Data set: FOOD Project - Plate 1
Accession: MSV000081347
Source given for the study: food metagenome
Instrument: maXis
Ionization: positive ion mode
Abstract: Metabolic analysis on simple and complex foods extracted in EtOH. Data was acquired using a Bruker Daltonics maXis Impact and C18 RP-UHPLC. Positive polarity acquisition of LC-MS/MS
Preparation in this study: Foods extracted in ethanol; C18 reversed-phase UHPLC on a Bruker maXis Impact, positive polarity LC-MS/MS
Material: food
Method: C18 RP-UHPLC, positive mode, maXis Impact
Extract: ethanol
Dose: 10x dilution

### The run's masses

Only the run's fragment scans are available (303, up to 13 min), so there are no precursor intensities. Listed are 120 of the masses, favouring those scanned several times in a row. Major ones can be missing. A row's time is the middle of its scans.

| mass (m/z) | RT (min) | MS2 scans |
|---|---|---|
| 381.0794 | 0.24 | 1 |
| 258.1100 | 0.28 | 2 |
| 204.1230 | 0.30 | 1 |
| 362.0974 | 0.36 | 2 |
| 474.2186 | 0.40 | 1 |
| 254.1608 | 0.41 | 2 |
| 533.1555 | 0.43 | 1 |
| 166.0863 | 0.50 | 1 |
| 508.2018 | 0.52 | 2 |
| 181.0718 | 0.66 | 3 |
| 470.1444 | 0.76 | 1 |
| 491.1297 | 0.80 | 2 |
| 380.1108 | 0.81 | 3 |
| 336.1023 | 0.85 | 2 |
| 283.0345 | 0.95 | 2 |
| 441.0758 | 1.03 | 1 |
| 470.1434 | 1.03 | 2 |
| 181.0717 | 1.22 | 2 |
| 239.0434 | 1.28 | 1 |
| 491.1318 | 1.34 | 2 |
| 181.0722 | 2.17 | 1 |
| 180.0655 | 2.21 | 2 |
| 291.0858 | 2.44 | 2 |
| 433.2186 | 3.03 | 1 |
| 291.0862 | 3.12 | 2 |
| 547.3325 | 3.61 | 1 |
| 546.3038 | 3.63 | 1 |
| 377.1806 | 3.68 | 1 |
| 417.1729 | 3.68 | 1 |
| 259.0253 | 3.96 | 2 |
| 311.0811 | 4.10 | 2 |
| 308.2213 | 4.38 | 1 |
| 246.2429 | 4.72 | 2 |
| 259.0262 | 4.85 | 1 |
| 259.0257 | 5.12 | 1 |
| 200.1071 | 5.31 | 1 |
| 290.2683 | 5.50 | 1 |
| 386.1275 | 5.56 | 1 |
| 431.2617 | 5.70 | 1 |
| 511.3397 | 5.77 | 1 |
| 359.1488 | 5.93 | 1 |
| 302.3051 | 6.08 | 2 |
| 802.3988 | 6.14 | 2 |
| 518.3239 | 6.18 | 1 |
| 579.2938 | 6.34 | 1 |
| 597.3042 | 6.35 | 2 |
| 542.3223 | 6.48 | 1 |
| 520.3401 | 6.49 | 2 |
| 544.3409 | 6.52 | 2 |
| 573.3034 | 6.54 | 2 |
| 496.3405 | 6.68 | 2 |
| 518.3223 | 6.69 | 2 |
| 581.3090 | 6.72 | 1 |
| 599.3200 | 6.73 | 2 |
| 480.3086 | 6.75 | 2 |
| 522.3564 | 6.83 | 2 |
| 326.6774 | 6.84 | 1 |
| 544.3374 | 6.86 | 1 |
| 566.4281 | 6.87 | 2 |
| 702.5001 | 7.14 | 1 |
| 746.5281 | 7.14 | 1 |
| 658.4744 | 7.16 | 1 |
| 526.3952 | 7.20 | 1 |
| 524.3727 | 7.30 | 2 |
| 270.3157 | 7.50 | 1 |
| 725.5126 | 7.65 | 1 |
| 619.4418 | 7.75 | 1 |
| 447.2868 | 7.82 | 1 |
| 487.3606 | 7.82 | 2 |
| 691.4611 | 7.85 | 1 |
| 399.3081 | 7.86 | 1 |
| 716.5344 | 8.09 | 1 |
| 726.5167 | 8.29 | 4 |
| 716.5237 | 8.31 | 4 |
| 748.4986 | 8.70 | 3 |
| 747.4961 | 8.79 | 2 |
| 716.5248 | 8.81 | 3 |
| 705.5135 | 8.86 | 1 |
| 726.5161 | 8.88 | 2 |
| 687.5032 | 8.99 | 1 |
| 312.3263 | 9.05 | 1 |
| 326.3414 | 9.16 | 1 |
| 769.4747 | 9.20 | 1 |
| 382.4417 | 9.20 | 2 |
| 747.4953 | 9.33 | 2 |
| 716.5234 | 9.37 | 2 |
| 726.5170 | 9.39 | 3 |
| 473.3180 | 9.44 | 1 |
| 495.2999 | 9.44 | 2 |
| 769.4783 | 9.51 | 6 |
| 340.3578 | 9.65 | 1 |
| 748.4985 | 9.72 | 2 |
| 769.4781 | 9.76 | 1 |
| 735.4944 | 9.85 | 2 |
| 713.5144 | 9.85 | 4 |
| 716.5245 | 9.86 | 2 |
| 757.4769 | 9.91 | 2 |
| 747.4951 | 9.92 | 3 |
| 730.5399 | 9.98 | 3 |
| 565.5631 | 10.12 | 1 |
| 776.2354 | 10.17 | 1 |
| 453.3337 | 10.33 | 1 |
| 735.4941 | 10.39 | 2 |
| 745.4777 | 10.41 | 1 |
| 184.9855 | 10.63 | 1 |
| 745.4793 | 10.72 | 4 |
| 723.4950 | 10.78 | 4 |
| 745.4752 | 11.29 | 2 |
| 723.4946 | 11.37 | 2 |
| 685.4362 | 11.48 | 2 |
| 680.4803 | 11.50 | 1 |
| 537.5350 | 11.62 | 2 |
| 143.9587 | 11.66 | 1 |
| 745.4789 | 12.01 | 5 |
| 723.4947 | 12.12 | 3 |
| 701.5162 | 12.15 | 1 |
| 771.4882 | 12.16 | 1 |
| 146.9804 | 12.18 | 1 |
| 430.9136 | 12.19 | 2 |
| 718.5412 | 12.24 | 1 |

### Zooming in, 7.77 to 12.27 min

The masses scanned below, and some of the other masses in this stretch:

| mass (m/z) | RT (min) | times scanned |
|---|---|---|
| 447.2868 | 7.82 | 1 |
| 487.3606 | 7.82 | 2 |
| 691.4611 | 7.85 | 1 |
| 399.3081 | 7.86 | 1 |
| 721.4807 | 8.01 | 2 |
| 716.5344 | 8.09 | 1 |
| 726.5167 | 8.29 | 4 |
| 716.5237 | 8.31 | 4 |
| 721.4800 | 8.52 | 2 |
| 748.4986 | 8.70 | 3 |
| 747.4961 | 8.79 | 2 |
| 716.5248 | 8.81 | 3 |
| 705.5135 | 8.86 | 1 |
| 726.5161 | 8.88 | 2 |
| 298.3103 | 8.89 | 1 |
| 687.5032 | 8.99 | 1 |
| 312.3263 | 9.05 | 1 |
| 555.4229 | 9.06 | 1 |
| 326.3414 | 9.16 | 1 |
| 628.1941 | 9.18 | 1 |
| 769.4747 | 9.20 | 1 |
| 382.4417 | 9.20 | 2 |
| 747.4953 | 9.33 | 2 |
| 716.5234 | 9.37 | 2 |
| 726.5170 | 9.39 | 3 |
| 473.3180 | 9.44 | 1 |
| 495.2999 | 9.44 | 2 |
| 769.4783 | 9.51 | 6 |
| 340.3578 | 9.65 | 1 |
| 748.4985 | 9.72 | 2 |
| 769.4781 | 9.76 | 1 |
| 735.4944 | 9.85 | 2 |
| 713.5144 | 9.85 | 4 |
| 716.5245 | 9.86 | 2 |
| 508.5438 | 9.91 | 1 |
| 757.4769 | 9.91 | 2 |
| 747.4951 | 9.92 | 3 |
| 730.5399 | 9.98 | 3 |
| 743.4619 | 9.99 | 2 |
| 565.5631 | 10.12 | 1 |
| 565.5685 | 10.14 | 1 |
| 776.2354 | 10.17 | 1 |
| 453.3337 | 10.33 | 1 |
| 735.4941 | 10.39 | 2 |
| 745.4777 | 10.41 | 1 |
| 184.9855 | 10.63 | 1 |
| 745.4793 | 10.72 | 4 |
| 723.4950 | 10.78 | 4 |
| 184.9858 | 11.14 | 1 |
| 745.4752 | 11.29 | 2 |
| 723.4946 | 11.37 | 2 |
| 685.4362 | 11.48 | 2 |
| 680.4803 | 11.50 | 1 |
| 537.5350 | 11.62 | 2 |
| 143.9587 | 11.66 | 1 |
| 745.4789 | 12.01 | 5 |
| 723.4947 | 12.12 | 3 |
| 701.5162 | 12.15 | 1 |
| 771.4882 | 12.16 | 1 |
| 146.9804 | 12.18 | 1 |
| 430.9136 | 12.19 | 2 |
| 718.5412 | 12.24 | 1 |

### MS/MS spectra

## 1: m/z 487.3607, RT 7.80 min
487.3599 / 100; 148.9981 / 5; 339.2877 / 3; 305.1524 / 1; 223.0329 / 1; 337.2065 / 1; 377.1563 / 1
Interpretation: Composition C25H52NaO7+; not identified further. This ion alone may not settle the call.

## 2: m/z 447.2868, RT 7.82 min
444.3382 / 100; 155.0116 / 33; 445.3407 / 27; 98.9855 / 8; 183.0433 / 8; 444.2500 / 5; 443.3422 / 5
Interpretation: Ion formula probably C23H44O6P+. This ion alone may not settle the call. Much of the strong signal is not assigned to this ion.

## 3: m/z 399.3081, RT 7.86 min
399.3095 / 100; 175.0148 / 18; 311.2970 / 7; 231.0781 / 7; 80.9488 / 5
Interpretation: Composition C21H44NaO5+; not identified further. This ion alone may not settle the call.

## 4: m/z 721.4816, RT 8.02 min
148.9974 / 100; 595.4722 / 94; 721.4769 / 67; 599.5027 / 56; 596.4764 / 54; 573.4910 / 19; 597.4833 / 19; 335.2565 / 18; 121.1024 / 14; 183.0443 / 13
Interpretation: Likely formula C39H71O8P ([M+Na]+, ion C39H71NaO8P+).
Peak formulas, by exact mass:
721.4769 C39H71NaO8P+ (precursor)
599.5027 C37H68NaO4+
597.4833 C37H66NaO4+
573.4910 C37H65O4+
335.2565 C19H36NaO3+
183.0443 C12H7O2+
148.9974 C2H7NaO4P+

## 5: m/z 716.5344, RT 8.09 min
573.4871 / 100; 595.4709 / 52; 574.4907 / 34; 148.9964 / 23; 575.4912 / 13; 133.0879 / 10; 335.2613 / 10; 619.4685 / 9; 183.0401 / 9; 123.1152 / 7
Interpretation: No annotation.

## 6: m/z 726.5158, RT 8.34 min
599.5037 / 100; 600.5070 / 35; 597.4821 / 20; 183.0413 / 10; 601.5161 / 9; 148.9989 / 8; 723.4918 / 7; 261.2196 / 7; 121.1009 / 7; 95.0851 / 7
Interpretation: By mass alone: 121.1009 C9H13+, 95.0851 C7H11+.

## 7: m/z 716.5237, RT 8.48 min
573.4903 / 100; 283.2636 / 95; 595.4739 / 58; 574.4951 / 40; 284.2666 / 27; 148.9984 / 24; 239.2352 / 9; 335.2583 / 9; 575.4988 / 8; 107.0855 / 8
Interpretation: Ion formula probably C39H75NO8P+.
Peak formulas, by exact mass:
595.4739 C35H66NO4P+•
573.4903 C37H65O4+
335.2583 C21H35O3+
283.2636 C18H35O2+
107.0855 C8H11+

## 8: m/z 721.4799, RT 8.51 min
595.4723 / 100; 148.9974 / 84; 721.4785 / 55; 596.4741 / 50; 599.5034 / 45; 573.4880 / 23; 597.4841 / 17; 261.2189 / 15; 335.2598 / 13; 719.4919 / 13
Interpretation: Likely formula C39H71O8P ([M+Na]+, ion C39H71NaO8P+).
Peak formulas, by exact mass:
721.4785 C39H71NaO8P+ (precursor)
599.5034 C37H68NaO4+
597.4841 C37H66NaO4+
335.2598 C21H35O3+
261.2189 C16H30NaO+
148.9974 C2H7NaO4P+

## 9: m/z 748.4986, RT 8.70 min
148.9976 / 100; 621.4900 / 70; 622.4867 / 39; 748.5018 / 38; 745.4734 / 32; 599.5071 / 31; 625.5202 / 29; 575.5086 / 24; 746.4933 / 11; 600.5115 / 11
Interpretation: Tentatively CCC=CCC=CCC=CCCCCCCCCCC(=O)OC(COC(=O)CCCCCCCC=CCCCCCCC)COP(=O)(O)OC or a related isomer (C41H73O8P, [M+Na]+). Likely class: Glycerophospholipids. What was isolated is the M+1 isotope of that ion.

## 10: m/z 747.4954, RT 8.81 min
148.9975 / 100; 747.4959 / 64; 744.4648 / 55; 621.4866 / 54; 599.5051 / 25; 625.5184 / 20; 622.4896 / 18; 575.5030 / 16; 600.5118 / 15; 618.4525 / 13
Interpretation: Likely formula C41H73O8P ([M+Na]+, ion C41H73NaO8P+).
Peak formulas, by exact mass:
747.4959 C41H73NaO8P+ (precursor)
625.5184 C39H70NaO4+
599.5051 C39H67O4+
148.9975 C2H7NaO4P+
Structure candidates for C41H73O8P [M+Na]+, most likely first:
CCC=CCC=CCC=CCCCCCCCC(=O)OC(COC(=O)CCCCCCCC=CCCCCCCCC)COP(=O)(O)OCC 24%
CCCC=CCC=CCCCCCCCC(=O)OCC(COP(=O)(O)OCC)OC(=O)CCCCCCCCCC=CCC=CCCCCC 7%
something else 69%

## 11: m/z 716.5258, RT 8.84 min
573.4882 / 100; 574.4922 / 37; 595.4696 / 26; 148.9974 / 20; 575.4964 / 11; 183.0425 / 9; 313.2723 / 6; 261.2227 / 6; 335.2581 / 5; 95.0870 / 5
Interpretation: Ion formula probably C39H75NO8P+.
Peak formulas, by exact mass:
595.4696 C32H68O7P+
573.4882 C37H65O4+
335.2581 C21H35O3+
261.2227 C18H29O+
183.0425 C5H12O5P+

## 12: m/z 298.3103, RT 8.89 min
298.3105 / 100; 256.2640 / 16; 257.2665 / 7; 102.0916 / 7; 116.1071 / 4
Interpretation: Tentatively N-ethylheptadecanamide, CCCCCCCCCCCCCCCCC(=O)NCC or a related isomer (C19H39NO, [M+H]+). Likely class: Fatty Acyls.
Peak formulas, by exact mass:
298.3105 C19H40NO+ (precursor)
256.2640 C16H34NO+
116.1071 C6H14NO+
102.0916 C5H12NO+

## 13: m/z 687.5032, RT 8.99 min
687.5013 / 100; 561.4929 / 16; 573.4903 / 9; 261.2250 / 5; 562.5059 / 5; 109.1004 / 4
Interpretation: Ion formula probably C36H72NaO10+. This ion alone may not settle the call.

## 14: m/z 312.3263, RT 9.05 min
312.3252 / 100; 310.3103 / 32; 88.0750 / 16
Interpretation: Likely formula C20H41NO ([M+H]+, ion C20H42NO+).

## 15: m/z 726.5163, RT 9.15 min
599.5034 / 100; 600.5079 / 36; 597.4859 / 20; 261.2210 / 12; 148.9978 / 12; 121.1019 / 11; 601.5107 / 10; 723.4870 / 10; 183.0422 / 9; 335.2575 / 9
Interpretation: Tentatively CCC=CCC=CCC=CCCCCCC(=O)OC(COC(=O)CCCCCCCCCC=CCCCCCCCC)COP(=O)(O)OCC or a related isomer (C41H73O8P, [M+H]+). What was isolated is the M+1 isotope of that ion.

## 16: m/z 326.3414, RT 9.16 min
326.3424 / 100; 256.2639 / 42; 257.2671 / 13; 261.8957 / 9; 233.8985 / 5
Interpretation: [M+H]+ of C21H43NO; probably amylamine-C16:0, CCCCCCCCCCCCCCCC(=O)NCCCCC or a near isomer.
Peak formulas, by exact mass:
326.3424 C21H44NO+ (precursor)
256.2639 C16H34NO+
Structure candidates for C21H43NO [M+H]+, most likely first:
amylamine-C16:0, CCCCCCCCCCCCCCCC(=O)NCCCCC 24%
N-pentan-3-ylhexadecanamide, CCCCCCCCCCCCCCCC(=O)NC(CC)CC 4%
something else 72%

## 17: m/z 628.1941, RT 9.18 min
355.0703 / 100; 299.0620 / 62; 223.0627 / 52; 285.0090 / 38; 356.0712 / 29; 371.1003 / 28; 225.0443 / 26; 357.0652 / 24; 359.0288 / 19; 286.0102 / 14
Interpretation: Likely siloxane background ion.

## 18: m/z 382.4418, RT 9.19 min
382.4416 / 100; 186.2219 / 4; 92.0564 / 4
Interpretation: Ion formula probably C26H56N+. This scan alone may not settle the call.
Peak formulas, by exact mass:
382.4416 C26H56N+ (precursor)
186.2219 C12H28N+

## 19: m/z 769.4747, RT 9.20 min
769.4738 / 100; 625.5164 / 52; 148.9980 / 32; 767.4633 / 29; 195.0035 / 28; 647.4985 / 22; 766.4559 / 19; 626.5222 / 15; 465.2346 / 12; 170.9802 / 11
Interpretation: Ion formula probably C43H71NaO8P+.

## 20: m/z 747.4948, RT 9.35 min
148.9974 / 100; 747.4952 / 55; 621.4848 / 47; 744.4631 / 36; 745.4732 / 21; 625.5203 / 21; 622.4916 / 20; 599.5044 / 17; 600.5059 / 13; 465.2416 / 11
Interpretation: Likely formula C41H73O8P ([M+Na]+, ion C41H73NaO8P+). Likely class: Glycerophospholipids.
Peak formulas, by exact mass:
747.4952 C41H73NaO8P+ (precursor)
625.5203 C39H70NaO4+
465.2416 C25H38O6P+
148.9974 C2H7NaO4P+
Structure candidates for C41H73O8P [M+Na]+, most likely first:
CCC=CCC=CCC=CCCCCCCCC(=O)OC(COC(=O)CCCCCCCC=CCCCCCCCC)COP(=O)(O)OCC 24%
CCCC=CCC=CCCCCCCCC(=O)OCC(COP(=O)(O)OCC)OC(=O)CCCCCCCCCC=CCC=CCCCCC 7%
something else 69%

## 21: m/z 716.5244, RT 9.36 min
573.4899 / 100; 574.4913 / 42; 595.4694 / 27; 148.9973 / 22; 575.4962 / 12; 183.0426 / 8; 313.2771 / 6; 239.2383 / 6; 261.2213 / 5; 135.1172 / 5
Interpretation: Ion formula probably C39H75NO8P+.
Peak formulas, by exact mass:
595.4694 C32H68O7P+
573.4899 C37H65O4+
261.2213 C18H29O+
239.2383 C16H31O+
183.0426 C5H12O5P+
135.1172 C10H15+

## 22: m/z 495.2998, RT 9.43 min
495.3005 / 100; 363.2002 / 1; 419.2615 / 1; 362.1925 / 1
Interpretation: [M]+ of C33H39N2O2; best candidate, uncertain: Cc1ccc(-c2ccc3c(c2)C=C(C(=O)Nc2ccc(C[N+](C)(C)C4CCOCC4)cc2)CCC3)cc1. This scan alone may not settle the call.
Peak formulas, by exact mass:
495.3005 C33H39N2O2+ (precursor)
419.2615 C31H33N+•
363.2002 C27H25N+•
362.1925 C27H24N+
Structure candidates for C33H39N2O2 [M]+, most likely first:
Cc1ccc(-c2ccc3c(c2)C=C(C(=O)Nc2ccc(C[N+](C)(C)C4CCOCC4)cc2)CCC3)cc1 60%
something else 40%

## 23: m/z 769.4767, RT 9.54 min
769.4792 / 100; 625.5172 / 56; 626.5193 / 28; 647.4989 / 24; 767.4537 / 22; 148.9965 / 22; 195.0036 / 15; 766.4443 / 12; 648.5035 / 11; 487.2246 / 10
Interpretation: Ion formula probably C43H71NaO8P+.

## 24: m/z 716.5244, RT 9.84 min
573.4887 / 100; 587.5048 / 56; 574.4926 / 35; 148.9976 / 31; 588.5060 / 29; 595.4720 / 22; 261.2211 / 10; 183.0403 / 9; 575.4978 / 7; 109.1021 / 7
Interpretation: Ion formula probably C39H75NO8P+.
Peak formulas, by exact mass:
595.4720 C32H68O7P+
587.5048 C38H67O4+
573.4887 C37H65O4+
261.2211 C18H29O+
109.1021 C8H13+

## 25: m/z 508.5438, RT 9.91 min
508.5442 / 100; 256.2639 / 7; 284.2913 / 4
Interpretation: Likely formula C34H69NO ([M+H]+, ion C34H70NO+).
Peak formulas, by exact mass:
508.5442 C34H70NO+ (precursor)
256.2639 C16H34NO+

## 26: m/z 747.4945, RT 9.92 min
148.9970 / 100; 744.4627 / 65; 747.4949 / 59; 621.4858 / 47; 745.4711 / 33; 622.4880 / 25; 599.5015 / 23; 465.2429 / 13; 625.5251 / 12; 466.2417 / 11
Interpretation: Likely formula C41H73O8P ([M+Na]+, ion C41H73NaO8P+). Likely class: Glycerophospholipids.
Peak formulas, by exact mass:
747.4949 C41H73NaO8P+ (precursor)
465.2429 C25H38O6P+
148.9970 C2H7NaO4P+
Structure candidates for C41H73O8P [M+Na]+, most likely first:
CCC=CCC=CCC=CCCCCCCCC(=O)OC(COC(=O)CCCCCCCC=CCCCCCCCC)COP(=O)(O)OCC 24%
CCCC=CCC=CCCCCCCCC(=O)OCC(COP(=O)(O)OCC)OC(=O)CCCCCCCCCC=CCC=CCCCCC 7%
something else 69%

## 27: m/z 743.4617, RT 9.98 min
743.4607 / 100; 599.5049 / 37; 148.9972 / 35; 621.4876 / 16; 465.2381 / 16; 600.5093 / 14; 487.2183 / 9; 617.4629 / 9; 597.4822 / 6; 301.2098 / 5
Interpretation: No confident match or formula.

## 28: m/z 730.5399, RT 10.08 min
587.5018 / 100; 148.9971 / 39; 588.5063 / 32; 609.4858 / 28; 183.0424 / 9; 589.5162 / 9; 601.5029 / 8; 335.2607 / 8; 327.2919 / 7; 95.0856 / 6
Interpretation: Ion formula probably C40H77NO8P+.
Peak formulas, by exact mass:
609.4858 C33H70O7P+
587.5018 C38H67O4+
183.0424 C5H12O5P+
95.0856 C7H11+
Structure candidates for C40H73O8P [M+NH4]+, most likely first:
CCC=CCC=CCC=CCCCCCCCC(=O)OC(COC(=O)CCCCCCCCCCCCCCCC)COP(=O)(O)OCC 49%
something else 51%

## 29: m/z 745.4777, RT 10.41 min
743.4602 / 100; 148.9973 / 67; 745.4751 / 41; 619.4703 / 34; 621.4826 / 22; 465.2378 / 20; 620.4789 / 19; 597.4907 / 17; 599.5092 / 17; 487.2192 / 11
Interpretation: Likely formula C41H71O8P ([M+Na]+, ion C41H71NaO8P+). Likely class: Glycerophospholipids.
Peak formulas, by exact mass:
745.4751 C41H71NaO8P+ (precursor)
621.4826 C39H66NaO4+
597.4907 C39H65O4+
465.2378 C23H39NaO6P+
148.9973 C2H7NaO4P+

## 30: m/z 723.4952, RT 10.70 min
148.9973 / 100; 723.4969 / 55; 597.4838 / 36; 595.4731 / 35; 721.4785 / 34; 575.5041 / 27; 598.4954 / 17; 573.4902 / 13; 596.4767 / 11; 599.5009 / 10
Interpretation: Composition C41H72O8P+; not identified further. This ion alone may not settle the call.

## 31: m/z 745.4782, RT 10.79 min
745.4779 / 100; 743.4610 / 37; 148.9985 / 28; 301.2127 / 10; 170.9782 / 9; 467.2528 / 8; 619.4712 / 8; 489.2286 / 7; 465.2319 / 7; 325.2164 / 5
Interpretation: Likely formula C41H71O8P ([M+Na]+, ion C41H71NaO8P+). Likely class: Glycerophospholipids. This scan alone may not settle the call.
Peak formulas, by exact mass:
745.4779 C41H71NaO8P+ (precursor)
467.2528 C23H41NaO6P+
325.2164 C22H29O2+
301.2127 C18H30NaO2+
148.9985 C2H7NaO4P+

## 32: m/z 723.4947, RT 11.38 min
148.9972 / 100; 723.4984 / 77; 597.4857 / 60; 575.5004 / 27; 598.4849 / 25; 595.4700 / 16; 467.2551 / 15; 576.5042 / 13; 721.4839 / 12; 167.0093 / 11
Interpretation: Tentatively CCCCCC=CCC=CCCCCCCCC(=O)OCC(COP(=O)(O)OCC)OC(=O)CCCCCCCCCCCCCCC or a related isomer (C39H73O8P, [M+Na]+). Likely class: Glycerophospholipids.
Peak formulas, by exact mass:
723.4984 C39H73NaO8P+ (precursor)
575.5004 C35H68NaO4+
467.2551 C23H41NaO6P+
148.9972 C2H7NaO4P+

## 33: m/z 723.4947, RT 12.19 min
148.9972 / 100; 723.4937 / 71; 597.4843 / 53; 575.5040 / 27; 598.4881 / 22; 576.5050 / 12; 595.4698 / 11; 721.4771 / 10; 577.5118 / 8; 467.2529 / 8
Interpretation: Tentatively CCCCCC=CCC=CCCCCCCCC(=O)OCC(COP(=O)(O)OCC)OC(=O)CCCCCCCCCCCCCCC or a related isomer (C39H73O8P, [M+Na]+). Likely class: Glycerophospholipids.
Peak formulas, by exact mass:
723.4937 C39H73NaO8P+ (precursor)
467.2529 C23H41NaO6P+
148.9972 C2H7NaO4P+

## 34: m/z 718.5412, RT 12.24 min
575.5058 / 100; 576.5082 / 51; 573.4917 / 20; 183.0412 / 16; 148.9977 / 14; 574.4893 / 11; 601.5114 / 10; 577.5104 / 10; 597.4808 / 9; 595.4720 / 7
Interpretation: Composition C39H77NO8P+; not identified further. Likely class: Glycerophospholipids. This scan alone may not settle the call.
Peak formulas, by exact mass:
595.4720 C32H68O7P+
575.5058 C37H67O4+
183.0412 C5H12O5P+

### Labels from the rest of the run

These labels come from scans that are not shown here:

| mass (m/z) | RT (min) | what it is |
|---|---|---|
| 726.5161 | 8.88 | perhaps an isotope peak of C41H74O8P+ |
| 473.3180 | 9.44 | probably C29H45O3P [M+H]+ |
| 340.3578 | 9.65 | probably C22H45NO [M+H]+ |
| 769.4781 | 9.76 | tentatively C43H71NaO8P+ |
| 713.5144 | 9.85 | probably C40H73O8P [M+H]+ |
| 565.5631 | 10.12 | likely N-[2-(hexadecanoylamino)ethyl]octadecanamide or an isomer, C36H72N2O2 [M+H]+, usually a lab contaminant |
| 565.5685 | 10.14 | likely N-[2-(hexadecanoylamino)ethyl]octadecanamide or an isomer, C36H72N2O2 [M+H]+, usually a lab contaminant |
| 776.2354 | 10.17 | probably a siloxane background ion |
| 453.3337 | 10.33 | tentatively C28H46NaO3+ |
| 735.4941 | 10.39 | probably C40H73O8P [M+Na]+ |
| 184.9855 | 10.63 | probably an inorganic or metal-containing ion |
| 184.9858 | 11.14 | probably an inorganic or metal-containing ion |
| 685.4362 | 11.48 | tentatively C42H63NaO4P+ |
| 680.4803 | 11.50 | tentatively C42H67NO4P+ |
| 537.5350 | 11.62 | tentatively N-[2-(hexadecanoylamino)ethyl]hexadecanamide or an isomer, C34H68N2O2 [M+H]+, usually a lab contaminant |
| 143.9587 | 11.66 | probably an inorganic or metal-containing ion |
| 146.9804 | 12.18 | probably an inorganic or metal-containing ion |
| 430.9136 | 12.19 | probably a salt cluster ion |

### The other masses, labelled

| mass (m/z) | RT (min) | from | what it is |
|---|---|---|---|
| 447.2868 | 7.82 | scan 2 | tentatively C23H44O6P+ (the spectrum may be mixed) |
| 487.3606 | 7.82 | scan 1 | probably C25H52NaO7+ |
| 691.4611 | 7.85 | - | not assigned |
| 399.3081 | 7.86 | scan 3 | probably C21H44NaO5+ |
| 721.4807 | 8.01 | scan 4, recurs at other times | probably C39H71O8P [M+Na]+ (perhaps background, or a peak's tail) |
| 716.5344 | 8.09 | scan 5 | not assigned |
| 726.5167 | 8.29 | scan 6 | not assigned |
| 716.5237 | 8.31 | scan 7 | tentatively C39H75NO8P+ |
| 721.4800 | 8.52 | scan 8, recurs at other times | probably C39H71O8P [M+Na]+ (perhaps background, or a peak's tail) |
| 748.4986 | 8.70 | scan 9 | perhaps an isotope peak of C41H73NaO8P+ |
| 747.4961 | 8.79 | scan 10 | probably C41H73O8P [M+Na]+ |
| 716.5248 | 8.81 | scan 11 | tentatively C39H75NO8P+ |
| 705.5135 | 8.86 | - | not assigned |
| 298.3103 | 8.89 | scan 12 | tentatively N-ethylheptadecanamide or an isomer, C19H39NO [M+H]+, usually a lab contaminant |
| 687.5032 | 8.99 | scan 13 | tentatively C36H72NaO10+ |
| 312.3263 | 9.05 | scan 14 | probably C20H41NO [M+H]+ |
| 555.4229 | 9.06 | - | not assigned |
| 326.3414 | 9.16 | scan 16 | likely amylamine-C16:0 or an isomer, C21H43NO [M+H]+, usually a lab contaminant |
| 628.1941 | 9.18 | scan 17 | probably a siloxane background ion |
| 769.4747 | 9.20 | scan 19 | tentatively C43H71NaO8P+ |
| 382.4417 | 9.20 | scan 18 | tentatively C26H56N+ |
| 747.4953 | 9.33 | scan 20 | probably C41H73O8P [M+Na]+ |
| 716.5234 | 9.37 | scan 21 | tentatively C39H75NO8P+ |
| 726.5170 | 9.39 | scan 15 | perhaps an isotope peak of C41H74O8P+ |
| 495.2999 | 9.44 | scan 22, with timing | tentatively Cc1ccc(-c2ccc3c(c2)C=C(C(=O)Nc2ccc(C[N+](C)(C)C4CCOCC4)cc2)CCC3)cc1, C33H39N2O2 [M]+, though it may just be [M+Na]+ of the molecule that gives 473.3180 (C29H45O3P) |
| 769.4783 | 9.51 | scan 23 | tentatively C43H71NaO8P+ |
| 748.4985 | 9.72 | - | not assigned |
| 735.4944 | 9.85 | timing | probably [M+Na]+ of the molecule that gives 713.5144 (C40H73O8P) |
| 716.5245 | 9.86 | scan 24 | tentatively C39H75NO8P+ |
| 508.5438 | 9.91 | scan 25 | probably C34H69NO [M+H]+ |
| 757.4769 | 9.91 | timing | probably [M+2Na-H]+ of the molecule that gives 713.5144 (C40H73O8P) |
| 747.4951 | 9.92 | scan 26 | probably C41H73O8P [M+Na]+ |
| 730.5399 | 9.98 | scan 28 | tentatively C40H77NO8P+ |
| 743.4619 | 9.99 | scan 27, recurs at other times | not assigned (perhaps background, or a peak's tail) |
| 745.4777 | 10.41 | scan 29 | probably C41H71O8P [M+Na]+ |
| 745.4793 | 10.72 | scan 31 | probably C41H71O8P [M+Na]+ |
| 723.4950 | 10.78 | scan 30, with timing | probably [M+H]+ of the molecule that gives 745.4793 (C41H71O8P) |
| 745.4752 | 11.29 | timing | probably [M+2Na-H]+ of the molecule that gives 723.4946 (C39H73O8P) |
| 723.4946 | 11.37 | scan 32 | tentatively CCCCCC=CCC=CCCCCCCCC(=O)OCC(COP(=O)(O)OCC)OC(=O)CCCCCCCCCCCCCCC or an isomer, C39H73O8P [M+Na]+ |
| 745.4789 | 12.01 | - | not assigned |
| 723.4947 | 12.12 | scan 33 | tentatively CCCCCC=CCC=CCCCCCCCC(=O)OCC(COP(=O)(O)OCC)OC(=O)CCCCCCCCCCCCCCC or an isomer, C39H73O8P [M+Na]+ |
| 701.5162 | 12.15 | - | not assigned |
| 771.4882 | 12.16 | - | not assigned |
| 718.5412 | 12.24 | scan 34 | probably C39H77NO8P+ |

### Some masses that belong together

- At 9.85 min, 3 masses probably come from one molecule, C40H73O8P: 713.5144 [M+H]+, 735.4944 [M+Na]+ and 757.4769 [M+2Na-H]+.
- At 10.72 min, 2 masses probably come from one molecule, C41H71O8P: 745.4793 [M+Na]+ and 723.4950 [M+H]+.
- At 11.37 min, 2 masses probably come from one molecule, tentatively CCCCCC=CCC=CCCCCCCCC(=O)OCC(COP(=O)(O)OCC)OC(=O)CCCCCCCCCCCCCCC or an isomer (C39H73O8P): 723.4946 [M+Na]+ and 745.4752 [M+2Na-H]+.